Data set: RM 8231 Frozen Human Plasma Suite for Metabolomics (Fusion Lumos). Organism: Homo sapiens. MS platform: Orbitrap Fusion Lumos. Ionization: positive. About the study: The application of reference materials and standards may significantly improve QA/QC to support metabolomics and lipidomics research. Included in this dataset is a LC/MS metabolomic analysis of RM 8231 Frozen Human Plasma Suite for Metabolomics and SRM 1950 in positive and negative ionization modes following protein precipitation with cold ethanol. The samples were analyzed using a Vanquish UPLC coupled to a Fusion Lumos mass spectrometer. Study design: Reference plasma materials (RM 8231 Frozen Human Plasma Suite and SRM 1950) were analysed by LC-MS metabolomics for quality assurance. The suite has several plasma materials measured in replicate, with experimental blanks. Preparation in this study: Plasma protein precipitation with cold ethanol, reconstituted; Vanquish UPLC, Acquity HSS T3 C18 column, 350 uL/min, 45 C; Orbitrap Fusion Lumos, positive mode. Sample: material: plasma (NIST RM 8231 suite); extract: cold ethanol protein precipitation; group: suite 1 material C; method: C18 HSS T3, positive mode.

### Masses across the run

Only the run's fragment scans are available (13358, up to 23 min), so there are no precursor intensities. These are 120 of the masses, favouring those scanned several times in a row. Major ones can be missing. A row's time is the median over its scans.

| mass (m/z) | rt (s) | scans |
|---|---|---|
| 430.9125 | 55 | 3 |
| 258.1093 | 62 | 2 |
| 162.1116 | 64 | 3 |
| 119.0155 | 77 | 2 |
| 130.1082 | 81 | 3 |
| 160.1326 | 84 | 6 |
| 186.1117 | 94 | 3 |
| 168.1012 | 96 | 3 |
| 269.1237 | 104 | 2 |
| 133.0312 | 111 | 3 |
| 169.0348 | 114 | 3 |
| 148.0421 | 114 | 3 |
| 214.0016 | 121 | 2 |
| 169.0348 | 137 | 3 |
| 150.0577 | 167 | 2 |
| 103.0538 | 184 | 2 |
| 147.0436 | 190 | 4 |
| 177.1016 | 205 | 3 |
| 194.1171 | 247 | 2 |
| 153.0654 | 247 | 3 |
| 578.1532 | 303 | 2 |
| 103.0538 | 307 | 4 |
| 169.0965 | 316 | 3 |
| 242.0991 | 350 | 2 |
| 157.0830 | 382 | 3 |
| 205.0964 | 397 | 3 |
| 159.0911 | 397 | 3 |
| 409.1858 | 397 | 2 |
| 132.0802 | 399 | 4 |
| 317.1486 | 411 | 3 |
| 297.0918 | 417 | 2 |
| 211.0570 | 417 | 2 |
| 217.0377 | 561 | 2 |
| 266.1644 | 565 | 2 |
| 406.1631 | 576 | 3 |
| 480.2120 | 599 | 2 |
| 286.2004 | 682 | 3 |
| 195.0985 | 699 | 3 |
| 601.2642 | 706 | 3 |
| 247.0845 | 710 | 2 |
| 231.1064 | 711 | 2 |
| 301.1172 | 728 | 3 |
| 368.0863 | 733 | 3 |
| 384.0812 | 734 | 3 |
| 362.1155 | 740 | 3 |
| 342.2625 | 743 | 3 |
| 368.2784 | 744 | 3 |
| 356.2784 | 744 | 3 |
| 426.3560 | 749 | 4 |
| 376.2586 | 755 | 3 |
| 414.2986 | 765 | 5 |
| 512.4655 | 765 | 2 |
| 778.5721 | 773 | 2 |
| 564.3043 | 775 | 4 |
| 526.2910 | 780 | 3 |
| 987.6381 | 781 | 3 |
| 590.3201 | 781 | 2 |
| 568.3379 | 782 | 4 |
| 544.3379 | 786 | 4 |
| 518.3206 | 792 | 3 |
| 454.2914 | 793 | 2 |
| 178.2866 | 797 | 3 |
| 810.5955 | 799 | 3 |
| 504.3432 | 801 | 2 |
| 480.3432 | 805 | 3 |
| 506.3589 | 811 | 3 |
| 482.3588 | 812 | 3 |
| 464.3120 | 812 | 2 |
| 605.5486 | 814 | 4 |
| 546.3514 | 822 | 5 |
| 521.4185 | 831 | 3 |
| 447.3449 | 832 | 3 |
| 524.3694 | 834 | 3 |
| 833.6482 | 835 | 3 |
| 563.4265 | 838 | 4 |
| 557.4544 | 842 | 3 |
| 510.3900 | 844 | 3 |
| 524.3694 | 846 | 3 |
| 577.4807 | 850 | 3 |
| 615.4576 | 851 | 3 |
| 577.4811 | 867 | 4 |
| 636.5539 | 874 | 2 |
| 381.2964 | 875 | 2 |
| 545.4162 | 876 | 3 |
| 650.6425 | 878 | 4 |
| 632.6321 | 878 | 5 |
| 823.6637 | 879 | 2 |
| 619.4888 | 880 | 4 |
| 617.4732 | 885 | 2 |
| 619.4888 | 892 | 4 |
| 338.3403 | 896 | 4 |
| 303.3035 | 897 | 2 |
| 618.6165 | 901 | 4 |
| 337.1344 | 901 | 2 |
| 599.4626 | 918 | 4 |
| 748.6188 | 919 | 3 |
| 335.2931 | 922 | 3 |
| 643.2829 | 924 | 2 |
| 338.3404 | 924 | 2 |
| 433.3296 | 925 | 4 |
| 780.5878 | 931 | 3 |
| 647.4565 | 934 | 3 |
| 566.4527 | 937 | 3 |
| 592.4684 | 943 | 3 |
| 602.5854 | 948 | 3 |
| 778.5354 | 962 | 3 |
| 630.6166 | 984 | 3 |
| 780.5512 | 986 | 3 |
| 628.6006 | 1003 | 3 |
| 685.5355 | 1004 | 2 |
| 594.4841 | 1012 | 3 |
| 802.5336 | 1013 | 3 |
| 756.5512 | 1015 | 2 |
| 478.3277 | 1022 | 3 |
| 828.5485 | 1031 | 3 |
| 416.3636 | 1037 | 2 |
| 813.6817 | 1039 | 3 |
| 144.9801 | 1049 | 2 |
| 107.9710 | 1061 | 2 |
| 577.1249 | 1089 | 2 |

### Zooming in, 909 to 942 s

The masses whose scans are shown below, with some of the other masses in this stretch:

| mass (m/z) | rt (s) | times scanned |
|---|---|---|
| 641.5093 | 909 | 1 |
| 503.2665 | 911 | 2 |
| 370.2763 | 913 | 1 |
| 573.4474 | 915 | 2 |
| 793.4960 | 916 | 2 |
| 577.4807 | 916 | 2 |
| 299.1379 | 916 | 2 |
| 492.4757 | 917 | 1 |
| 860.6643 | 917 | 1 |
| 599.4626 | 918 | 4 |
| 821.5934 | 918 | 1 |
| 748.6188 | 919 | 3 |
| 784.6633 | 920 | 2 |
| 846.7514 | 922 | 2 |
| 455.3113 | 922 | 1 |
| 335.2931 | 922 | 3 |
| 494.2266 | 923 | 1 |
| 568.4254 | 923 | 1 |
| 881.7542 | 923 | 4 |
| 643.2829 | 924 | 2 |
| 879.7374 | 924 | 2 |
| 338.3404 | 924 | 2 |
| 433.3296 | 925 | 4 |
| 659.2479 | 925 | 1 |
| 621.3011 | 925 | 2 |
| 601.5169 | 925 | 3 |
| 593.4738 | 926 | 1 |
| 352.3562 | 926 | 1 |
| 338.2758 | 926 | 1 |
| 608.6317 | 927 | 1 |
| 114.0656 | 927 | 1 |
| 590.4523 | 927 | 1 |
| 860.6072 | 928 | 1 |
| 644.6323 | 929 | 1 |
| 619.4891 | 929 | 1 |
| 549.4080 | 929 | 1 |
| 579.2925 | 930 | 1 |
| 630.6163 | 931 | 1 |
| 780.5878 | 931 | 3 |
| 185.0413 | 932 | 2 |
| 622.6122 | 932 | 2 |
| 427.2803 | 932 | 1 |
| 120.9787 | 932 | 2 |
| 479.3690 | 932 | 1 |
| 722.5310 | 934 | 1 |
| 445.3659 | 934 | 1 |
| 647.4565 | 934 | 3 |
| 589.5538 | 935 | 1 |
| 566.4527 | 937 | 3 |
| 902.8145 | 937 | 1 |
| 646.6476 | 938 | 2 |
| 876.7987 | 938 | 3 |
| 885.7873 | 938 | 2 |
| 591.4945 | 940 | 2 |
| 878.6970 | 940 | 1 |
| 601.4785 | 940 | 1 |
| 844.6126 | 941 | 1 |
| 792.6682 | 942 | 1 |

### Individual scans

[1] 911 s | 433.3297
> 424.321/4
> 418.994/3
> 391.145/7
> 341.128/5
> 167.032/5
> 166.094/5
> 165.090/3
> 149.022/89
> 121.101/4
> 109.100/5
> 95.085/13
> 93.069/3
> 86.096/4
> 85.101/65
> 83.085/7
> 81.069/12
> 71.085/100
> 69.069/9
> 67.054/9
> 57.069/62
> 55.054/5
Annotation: Ion C27H45O4+, likely [M+H]+ of C27H44O4; structure open. Class: Benzene and substituted derivatives.
Peaks:
  55.054 C4H7+
  57.069 C4H9+
  67.054 C5H7+
  69.069 C5H9+
  71.085 C5H11+
  81.069 C6H9+
  83.085 C6H11+
  85.101 C6H13+
  95.085 C7H11+
  109.100 C8H13+
  149.022 C8H5O3+
  167.032 C8H7O4+
Chance of each structure for C27H44O4 [M+H]+:
  CC(C)CCCCCCCOC(=O)c1ccccc1C(=O)OCCCCCCC(C)C, p=14%
  2-O-decyl 1-O-nonyl benzene-1,2-dicarboxylate, CCCCCCCCCCOC(=O)c1ccccc1C(=O)OCCCCCCCCC, p=9%
  not listed, p=77%

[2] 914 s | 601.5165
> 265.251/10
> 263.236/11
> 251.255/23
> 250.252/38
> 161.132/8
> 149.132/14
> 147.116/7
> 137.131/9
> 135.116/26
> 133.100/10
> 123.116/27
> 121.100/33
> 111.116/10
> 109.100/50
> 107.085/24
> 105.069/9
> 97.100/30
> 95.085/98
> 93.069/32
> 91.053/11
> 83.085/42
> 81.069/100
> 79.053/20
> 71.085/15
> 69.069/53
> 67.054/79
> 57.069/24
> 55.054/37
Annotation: Ion C39H69O4+, likely [M+H-H2O]+ of C39H70O5; structure open. Class: Glycerolipids.
Peaks:
  55.054 C4H7+
  57.069 C4H9+
  67.054 C5H7+
  69.069 C5H9+
  71.085 C5H11+
  79.053 C6H7+
  81.069 C6H9+
  83.085 C6H11+
  91.053 C7H7+
  93.069 C7H9+
  95.085 C7H11+
  97.100 C7H13+
  105.069 C8H9+
  107.085 C8H11+
  109.100 C8H13+
  111.116 C8H15+
  121.100 C9H13+
  123.116 C9H15+
  133.100 C10H13+
  135.116 C10H15+
  137.131 C10H17+
  147.116 C11H15+
  149.132 C11H17+
  161.132 C12H17+
  263.236 C18H31O+
  265.251 C18H33O+

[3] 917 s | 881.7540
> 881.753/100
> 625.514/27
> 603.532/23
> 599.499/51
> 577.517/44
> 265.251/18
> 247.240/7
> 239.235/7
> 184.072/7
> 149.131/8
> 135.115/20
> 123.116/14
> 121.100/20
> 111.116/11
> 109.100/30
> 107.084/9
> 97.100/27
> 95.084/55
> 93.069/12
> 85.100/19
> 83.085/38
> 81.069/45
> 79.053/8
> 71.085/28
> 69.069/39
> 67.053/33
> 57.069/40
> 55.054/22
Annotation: Ion C55H102NaO6+, likely [M+Na]+ of C55H102O6; structure open. Class: Glycerolipids.
Peaks:
  55.054 C4H7+
  57.069 C4H9+
  67.053 C5H7+
  69.069 C5H9+
  71.085 C5H11+
  79.053 C6H7+
  81.069 C6H9+
  83.085 C6H11+
  85.100 C6H13+
  93.069 C7H9+
  95.084 C7H11+
  97.100 C7H13+
  107.084 C8H11+
  109.100 C8H13+
  111.116 C8H15+
  121.100 C9H13+
  123.116 C9H15+
  135.115 C10H15+
  149.131 C11H17+
  239.235 C16H31O+
  247.240 C18H31+
  265.251 C18H33O+
  577.517 C37H69O4+
  603.532 C39H71O4+
  625.514 C39H70NaO4+
  881.753 C55H102NaO6+ precursor

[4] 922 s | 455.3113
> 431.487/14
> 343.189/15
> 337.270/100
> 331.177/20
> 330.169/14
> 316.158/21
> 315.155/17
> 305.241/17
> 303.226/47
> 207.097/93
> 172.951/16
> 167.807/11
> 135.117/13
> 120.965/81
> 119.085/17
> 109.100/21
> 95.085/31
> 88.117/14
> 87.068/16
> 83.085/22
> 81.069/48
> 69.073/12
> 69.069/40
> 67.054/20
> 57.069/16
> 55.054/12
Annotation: Comes out with scan 1, and the two masses fit one molecule, C27H44O4, as [M+H]+ there and [M+Na]+ here. Tentatively 2-O-(8-methylnonyl) 1-O-nonyl benzene-1,2-dicarboxylate, CCCCCCCCCOC(=O)c1ccccc1C(=O)OCCCCCCCC(C)C or a related isomer (C27H44O4, [M+Na]+). Class: Benzene and substituted derivatives. Another ion of the same compound would help confirm this.
Peaks:
  55.054 C4H7+
  57.069 C4H9+
  67.054 C5H7+
  69.069 C5H9+
  81.069 C6H9+
  83.085 C6H11+
  95.085 C7H11+
  109.100 C8H13+
  119.085 C9H11+
  135.117 C10H15+
  207.097 C10H16NaO3+
  303.226 C18H32NaO2+
  315.155 C17H24NaO4+
  337.270 C21H37O3+

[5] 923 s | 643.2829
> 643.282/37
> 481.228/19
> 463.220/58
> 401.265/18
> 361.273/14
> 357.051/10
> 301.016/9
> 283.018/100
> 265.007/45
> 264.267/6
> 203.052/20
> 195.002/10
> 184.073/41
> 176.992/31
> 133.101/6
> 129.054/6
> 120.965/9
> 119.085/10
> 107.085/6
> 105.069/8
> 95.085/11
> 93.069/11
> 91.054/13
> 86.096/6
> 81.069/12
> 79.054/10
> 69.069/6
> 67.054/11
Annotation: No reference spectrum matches. No formula scored well. Neutral losses: C6H10O5 to 481.228. Small ions: 133.101 C10H13+, 129.054 C6H9O3+, 119.085 C9H11+, 107.085 C8H11+, 105.069 C8H9+, 95.085 C7H11+, 93.069 C7H9+, 91.054 C7H7+, 86.096 C5H12N+, 81.069 C6H9+, 79.054 C6H7+, 69.069 C5H9+, 67.054 C5H7+.

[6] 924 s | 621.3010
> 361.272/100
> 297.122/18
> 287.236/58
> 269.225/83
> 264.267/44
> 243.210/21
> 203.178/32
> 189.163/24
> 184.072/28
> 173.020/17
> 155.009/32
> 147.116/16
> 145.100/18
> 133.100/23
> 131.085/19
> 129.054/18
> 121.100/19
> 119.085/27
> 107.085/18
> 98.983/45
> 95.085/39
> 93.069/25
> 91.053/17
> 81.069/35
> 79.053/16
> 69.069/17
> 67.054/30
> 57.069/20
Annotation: A weak lead: LPI 20:4, C29H49O12P, [M+H]+.
Peaks:
  57.069 C4H9+
  67.054 C5H7+
  69.069 C5H9+
  79.053 C6H7+
  81.069 C6H9+
  91.053 C7H7+
  93.069 C7H9+
  95.085 C7H11+
  98.983 H4O4P+
  107.085 C8H11+
  119.085 C9H11+
  121.100 C9H13+
  129.054 C6H9O3+
  131.085 C10H11+
  133.100 C10H13+
  145.100 C11H13+
  147.116 C11H15+
  155.009 C3H8O5P+
  173.020 C3H10O6P+
  189.163 C14H21+
  203.178 C15H23+
  243.210 C18H27+
  269.225 C20H29+
  287.236 C20H31O+
  361.272 C23H37O3+

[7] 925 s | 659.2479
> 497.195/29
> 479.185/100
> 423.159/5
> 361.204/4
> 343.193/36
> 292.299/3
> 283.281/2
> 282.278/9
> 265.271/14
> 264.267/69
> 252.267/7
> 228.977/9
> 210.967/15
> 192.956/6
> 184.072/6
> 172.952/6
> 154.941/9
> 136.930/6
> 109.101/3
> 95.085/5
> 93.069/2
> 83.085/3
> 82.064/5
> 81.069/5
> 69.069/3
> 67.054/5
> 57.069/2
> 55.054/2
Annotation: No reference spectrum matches. No formula scored well. Neutral losses: C6H10O5 to 497.195, C6H12O6 to 479.185. Small ions: 95.085 C7H11+, 81.069 C6H9+, 67.054 C5H7+.

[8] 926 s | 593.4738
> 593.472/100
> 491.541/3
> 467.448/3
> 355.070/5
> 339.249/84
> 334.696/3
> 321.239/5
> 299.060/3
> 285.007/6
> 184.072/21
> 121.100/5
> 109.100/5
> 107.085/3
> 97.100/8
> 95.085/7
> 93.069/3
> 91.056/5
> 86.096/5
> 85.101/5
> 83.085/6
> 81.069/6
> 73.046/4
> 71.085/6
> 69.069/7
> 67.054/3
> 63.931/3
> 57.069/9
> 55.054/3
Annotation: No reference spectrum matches. No formula scored well. Small ions: 121.100 C9H13+, 109.100 C8H13+, 97.100 C7H13+, 95.085 C7H11+, 86.096 C5H12N+, 85.101 C6H13+, 83.085 C6H11+, 81.069 C6H9+, 71.085 C5H11+, 69.069 C5H9+, 57.069 C4H9+.

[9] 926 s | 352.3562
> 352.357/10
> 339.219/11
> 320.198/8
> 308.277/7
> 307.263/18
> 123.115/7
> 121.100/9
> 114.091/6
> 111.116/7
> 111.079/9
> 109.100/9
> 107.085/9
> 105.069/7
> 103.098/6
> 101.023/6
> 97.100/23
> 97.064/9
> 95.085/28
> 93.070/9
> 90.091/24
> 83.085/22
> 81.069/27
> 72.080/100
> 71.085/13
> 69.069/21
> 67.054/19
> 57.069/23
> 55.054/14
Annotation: Ion C23H46NO+, likely [M+H]+ of C23H45NO; structure open.
Peaks:
  55.054 C4H7+
  57.069 C4H9+
  67.054 C5H7+
  69.069 C5H9+
  71.085 C5H11+
  72.080 C4H10N+
  81.069 C6H9+
  83.085 C6H11+
  90.091 C4H12NO+
  93.070 C7H9+
  95.085 C7H11+
  97.064 C6H9O+
  97.100 C7H13+
  105.069 C8H9+
  107.085 C8H11+
  109.100 C8H13+
  111.079 C7H11O+
  111.116 C8H15+
  114.091 C6H12NO+
  121.100 C9H13+
  123.115 C9H15+
  352.357 C23H46NO+ precursor

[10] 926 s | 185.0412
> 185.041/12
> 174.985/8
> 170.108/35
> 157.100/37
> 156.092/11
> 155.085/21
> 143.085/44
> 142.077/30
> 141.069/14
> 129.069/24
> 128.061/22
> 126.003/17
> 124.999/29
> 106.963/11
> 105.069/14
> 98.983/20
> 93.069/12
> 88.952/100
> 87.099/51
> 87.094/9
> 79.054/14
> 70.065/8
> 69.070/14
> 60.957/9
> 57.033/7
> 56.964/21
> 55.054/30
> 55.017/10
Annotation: Ion formula probably C6H10NaO5+. May be an in-source fragment. Much of the strong signal is not assigned to this ion.

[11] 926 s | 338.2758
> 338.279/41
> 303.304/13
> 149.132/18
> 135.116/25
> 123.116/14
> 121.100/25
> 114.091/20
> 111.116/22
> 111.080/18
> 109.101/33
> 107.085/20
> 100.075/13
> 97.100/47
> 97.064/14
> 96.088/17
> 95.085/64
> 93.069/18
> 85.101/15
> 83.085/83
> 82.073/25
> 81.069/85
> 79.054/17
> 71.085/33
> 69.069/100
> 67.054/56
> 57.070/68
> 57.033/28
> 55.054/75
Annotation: A weak lead: MG 18:2, C21H38O4, [M+H-H2O]+. What was isolated is the M+1 isotope of that ion.

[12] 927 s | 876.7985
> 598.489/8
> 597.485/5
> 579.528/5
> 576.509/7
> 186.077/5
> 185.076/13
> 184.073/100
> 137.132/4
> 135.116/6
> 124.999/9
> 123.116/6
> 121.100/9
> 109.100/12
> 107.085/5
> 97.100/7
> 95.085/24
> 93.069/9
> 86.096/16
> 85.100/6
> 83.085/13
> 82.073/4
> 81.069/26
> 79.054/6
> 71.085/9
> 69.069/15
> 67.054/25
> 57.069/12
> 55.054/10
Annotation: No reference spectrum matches. No formula scored well. Small ions: 135.116 C10H15+, 123.116 C9H15+, 121.100 C9H13+, 109.100 C8H13+, 107.085 C8H11+, 97.100 C7H13+, 95.085 C7H11+, 93.069 C7H9+, 86.096 C5H12N+, 85.100 C6H13+, 83.085 C6H11+, 81.069 C6H9+, 79.054 C6H7+, 71.085 C5H11+, 69.069 C5H9+, 67.054 C5H7+, 57.069 C4H9+, 55.054 C4H7+.

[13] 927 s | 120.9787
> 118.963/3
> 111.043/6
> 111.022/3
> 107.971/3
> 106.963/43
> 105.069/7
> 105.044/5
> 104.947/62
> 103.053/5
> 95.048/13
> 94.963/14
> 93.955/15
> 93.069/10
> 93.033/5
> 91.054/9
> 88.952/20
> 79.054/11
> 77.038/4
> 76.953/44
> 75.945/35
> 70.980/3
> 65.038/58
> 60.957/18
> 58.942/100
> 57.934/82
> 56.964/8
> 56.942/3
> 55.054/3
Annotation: Likely inorganic or metal-containing ion.

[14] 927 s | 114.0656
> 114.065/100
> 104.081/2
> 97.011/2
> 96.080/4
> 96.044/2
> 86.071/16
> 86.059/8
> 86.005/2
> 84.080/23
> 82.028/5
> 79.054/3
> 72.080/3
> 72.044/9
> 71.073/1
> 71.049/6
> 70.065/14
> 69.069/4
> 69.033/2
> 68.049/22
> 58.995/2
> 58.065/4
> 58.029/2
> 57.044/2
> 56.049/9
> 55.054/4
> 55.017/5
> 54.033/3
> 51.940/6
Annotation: Ion C4H8N3O+, likely [M+H]+ of C4H7N3O; structure open.

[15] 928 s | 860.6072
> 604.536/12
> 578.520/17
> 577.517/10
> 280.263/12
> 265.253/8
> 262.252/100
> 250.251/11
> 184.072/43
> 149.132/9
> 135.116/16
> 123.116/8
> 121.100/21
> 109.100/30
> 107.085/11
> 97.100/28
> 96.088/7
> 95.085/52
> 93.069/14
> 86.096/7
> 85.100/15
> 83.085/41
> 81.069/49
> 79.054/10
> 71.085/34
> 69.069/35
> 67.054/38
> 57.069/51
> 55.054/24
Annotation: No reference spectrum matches. No formula scored well. Small ions: 149.132 C11H17+, 135.116 C10H15+, 123.116 C9H15+, 121.100 C9H13+, 109.100 C8H13+, 107.085 C8H11+, 97.100 C7H13+, 95.085 C7H11+, 93.069 C7H9+, 86.096 C5H12N+, 85.100 C6H13+, 83.085 C6H11+, 81.069 C6H9+, 79.054 C6H7+, 71.085 C5H11+, 69.069 C5H9+, 67.054 C5H7+, 57.069 C4H9+, 55.054 C4H7+.

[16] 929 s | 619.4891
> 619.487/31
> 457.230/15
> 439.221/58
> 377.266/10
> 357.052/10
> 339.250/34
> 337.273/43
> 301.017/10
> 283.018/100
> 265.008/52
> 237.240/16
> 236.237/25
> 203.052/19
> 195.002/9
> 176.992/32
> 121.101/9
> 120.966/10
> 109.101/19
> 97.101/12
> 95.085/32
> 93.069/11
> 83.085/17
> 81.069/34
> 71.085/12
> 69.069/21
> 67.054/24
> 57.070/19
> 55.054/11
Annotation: Ion formula probably C36H68NaO6+. Another ion of the same compound would help confirm this.

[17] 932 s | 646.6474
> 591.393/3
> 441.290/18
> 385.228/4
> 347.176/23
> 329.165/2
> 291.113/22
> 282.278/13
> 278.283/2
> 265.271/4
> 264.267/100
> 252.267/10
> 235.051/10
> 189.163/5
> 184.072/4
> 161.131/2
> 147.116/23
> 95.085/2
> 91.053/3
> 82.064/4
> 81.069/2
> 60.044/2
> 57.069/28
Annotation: Level 3: Cer 18:1;O2/25:0 | C43H85NO3 | [M+H-H2O]+.
Peaks:
  57.069 C4H9+
  147.116 C11H15+
  189.163 C14H21+
  252.267 C17H34N+
  264.267 C18H34N+
  282.278 C18H36NO+

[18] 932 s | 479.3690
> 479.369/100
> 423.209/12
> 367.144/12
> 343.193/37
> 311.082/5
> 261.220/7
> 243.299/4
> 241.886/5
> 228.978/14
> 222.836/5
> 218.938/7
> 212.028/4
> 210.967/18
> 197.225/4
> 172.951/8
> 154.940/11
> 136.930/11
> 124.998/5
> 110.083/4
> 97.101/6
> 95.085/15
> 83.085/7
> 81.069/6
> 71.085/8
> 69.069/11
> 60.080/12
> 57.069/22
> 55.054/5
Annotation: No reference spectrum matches. No formula scored well. Small ions: 97.101 C7H13+, 95.085 C7H11+, 83.085 C6H11+, 81.069 C6H9+, 71.085 C5H11+, 69.069 C5H9+, 60.080 C3H10N+, 57.069 C4H9+, 55.054 C4H7+.

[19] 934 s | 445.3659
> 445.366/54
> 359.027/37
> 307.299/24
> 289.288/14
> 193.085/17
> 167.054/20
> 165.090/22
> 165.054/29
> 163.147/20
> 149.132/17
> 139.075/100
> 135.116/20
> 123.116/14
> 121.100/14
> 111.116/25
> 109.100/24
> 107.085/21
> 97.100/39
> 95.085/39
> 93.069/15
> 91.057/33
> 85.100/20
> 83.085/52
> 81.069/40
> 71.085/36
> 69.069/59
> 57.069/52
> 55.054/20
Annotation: The ion is C29H49O3+.
Peaks:
  55.054 C4H7+
  57.069 C4H9+
  69.069 C5H9+
  71.085 C5H11+
  81.069 C6H9+
  83.085 C6H11+
  85.100 C6H13+
  93.069 C7H9+
  95.085 C7H11+
  97.100 C7H13+
  107.085 C8H11+
  109.100 C8H13+
  111.116 C8H15+
  121.100 C9H13+
  123.116 C9H15+
  135.116 C10H15+
  139.075 C8H11O2+
  149.132 C11H17+
  163.147 C12H19+
  165.054 C9H9O3+
  165.090 C10H13O2+
  193.085 C11H13O3+
  445.366 C29H49O3+ precursor

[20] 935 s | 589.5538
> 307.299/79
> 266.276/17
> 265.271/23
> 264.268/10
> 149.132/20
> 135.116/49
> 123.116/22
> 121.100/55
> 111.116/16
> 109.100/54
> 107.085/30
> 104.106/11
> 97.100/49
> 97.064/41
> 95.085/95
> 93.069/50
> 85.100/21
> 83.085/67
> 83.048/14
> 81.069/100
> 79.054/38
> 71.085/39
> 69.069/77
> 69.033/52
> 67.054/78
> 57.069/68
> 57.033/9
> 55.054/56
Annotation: Ion C39H73O3+, likely [M+H]+ of C39H72O3; structure open.
Peaks:
  55.054 C4H7+
  57.033 C3H5O+
  57.069 C4H9+
  67.054 C5H7+
  69.033 C4H5O+
  69.069 C5H9+
  71.085 C5H11+
  79.054 C6H7+
  81.069 C6H9+
  83.048 C5H7O+
  83.085 C6H11+
  85.100 C6H13+
  93.069 C7H9+
  95.085 C7H11+
  97.064 C6H9O+
  97.100 C7H13+
  107.085 C8H11+
  109.100 C8H13+
  111.116 C8H15+
  121.100 C9H13+
  123.116 C9H15+
  135.116 C10H15+
  149.132 C11H17+
  307.299 C21H39O+
Chance of each structure for C39H72O3 [M+H]+:
  CCCCCCCCC=CCCCCCCCC(=O)CCCOC(=O)CCCCCCCC=CCCCCCCCC (in silico), p=12%
  19-(hydroxymethyl)octatriaconta-9,29-diene-18,21-dione, CCCCCCCCC=CCCCCCCCC(=O)CC(CO)C(=O)CCCCCCCC=CCCCCCCCC, p=7%
  CCCCCCCCC=CCCCCCCCC(=O)C(C)(CO)C(=O)CCCCCCCC=CCCCCCCCC, p=6%
  not listed, p=75%

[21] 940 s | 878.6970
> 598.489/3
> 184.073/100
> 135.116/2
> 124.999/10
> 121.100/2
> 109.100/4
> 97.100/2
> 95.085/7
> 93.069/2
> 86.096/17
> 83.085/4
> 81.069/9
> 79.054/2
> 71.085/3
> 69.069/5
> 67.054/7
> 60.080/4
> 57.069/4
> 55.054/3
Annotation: ether phosphatidylcholine; PC O-44:5; C52H96NO7P; [M+H]+. Only the total of carbons and double bonds is known.
Peaks:
  60.080 C3H10N+
  67.054 C5H7+
  69.069 C5H9+
  81.069 C6H9+
  83.085 C6H11+
  86.096 C5H12N+
  95.085 C7H11+
  124.999 C2H6O4P+
  184.073 C5H15NO4P+

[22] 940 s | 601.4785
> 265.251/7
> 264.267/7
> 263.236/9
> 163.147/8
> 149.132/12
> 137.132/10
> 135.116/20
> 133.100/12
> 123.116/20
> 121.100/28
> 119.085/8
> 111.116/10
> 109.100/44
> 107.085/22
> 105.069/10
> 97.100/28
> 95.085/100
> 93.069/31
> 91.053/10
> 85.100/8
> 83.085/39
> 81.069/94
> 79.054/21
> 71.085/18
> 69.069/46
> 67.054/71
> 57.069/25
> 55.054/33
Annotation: Ion formula probably C36H66NaO5+.
Peaks:
  55.054 C4H7+
  57.069 C4H9+
  67.054 C5H7+
  69.069 C5H9+
  71.085 C5H11+
  79.054 C6H7+
  81.069 C6H9+
  83.085 C6H11+
  85.100 C6H13+
  91.053 C7H7+
  93.069 C7H9+
  95.085 C7H11+
  97.100 C7H13+
  105.069 C8H9+
  107.085 C8H11+
  109.100 C8H13+
  111.116 C8H15+
  119.085 C9H11+
  121.100 C9H13+
  123.116 C9H15+
  133.100 C10H13+
  135.116 C10H15+
  137.132 C10H17+
  149.132 C11H17+
  163.147 C12H19+
  263.236 C18H31O+
  265.251 C18H33O+

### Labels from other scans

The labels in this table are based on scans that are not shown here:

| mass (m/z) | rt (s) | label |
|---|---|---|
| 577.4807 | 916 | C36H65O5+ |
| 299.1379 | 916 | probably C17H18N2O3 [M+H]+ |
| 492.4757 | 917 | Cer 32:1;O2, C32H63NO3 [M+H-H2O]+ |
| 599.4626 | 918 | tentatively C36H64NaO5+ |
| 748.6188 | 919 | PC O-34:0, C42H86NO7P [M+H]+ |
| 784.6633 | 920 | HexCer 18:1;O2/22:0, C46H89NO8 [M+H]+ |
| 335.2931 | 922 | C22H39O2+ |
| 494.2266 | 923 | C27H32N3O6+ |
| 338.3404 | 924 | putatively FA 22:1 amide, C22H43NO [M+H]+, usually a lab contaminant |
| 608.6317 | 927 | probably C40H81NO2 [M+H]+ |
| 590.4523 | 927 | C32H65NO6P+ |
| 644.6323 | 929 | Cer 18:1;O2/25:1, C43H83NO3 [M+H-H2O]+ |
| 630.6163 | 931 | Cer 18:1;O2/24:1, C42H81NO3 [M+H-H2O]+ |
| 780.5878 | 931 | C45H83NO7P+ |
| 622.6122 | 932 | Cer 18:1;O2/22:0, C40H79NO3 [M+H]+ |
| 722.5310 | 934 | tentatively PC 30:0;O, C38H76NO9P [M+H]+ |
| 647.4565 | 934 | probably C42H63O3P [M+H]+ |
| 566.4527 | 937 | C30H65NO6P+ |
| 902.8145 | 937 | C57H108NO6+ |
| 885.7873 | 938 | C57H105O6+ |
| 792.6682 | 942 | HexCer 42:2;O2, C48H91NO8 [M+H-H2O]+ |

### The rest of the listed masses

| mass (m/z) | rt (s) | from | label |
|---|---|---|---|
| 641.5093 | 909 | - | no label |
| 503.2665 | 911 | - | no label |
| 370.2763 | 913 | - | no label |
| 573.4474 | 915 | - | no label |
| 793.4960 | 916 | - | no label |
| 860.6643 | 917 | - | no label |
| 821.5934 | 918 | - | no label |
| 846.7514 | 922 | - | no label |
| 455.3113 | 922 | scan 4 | tentatively 2-O-(8-methylnonyl) 1-O-nonyl benzene-1,2-dicarboxylate or an isomer, C27H44O4 [M+Na]+, usually a lab contaminant |
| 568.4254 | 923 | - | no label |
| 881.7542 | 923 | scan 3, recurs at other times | probably C55H102O6 [M+Na]+ (perhaps background, or a peak's tail) |
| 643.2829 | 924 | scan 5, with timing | probably [M+Na]+ of the molecule that gives 621.3011 (tentatively LPI 20:4) |
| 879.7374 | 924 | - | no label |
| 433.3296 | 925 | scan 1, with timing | probably [M+H]+ of the molecule that gives 455.3113 (C27H44O4), usually a lab contaminant |
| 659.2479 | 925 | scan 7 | no label |
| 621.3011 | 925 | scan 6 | tentatively LPI 20:4, C29H49O12P [M+H]+ |
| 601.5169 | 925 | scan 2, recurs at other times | probably C39H70O5 [M+H-H2O]+ (perhaps background, or a peak's tail) |
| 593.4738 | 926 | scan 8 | no label |
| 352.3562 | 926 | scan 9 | probably C23H45NO [M+H]+ |
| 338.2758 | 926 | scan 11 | perhaps an isotope peak of C21H37O3+ |
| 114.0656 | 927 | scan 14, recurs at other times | probably C4H7N3O [M+H]+ (perhaps background, or a peak's tail) |
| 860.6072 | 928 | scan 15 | no label |
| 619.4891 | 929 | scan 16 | tentatively C36H68NaO6+ |
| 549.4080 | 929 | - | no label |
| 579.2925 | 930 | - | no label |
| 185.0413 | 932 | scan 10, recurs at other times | tentatively C6H10NaO5+ (the spectrum may be mixed) (perhaps background, or a peak's tail) |
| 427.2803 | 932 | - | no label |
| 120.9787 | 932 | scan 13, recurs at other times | probably an inorganic or metal-containing ion (perhaps background, or a peak's tail) |
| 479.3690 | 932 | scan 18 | no label |
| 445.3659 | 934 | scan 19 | C29H49O3+ |
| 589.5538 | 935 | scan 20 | probably C39H72O3 [M+H]+ |
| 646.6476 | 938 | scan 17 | Cer 18:1;O2/25:0, C43H85NO3 [M+H-H2O]+ |
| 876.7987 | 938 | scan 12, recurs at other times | no label (perhaps background, or a peak's tail) |
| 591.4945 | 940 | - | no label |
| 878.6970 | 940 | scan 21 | PC O-44:5, C52H96NO7P [M+H]+ |
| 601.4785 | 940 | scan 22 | tentatively C36H66NaO5+ |
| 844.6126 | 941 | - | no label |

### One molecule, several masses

- At 922 s, 2 masses probably come from one molecule, tentatively 2-O-(8-methylnonyl) 1-O-nonyl benzene-1,2-dicarboxylate or an isomer (C27H44O4), usually a lab contaminant: 455.3113 [M+Na]+ and 433.3296 [M+H]+.
- At 925 s, 2 masses probably come from one molecule, tentatively LPI 20:4 (C29H49O12P): 621.3011 [M+H]+ and 643.2829 [M+Na]+.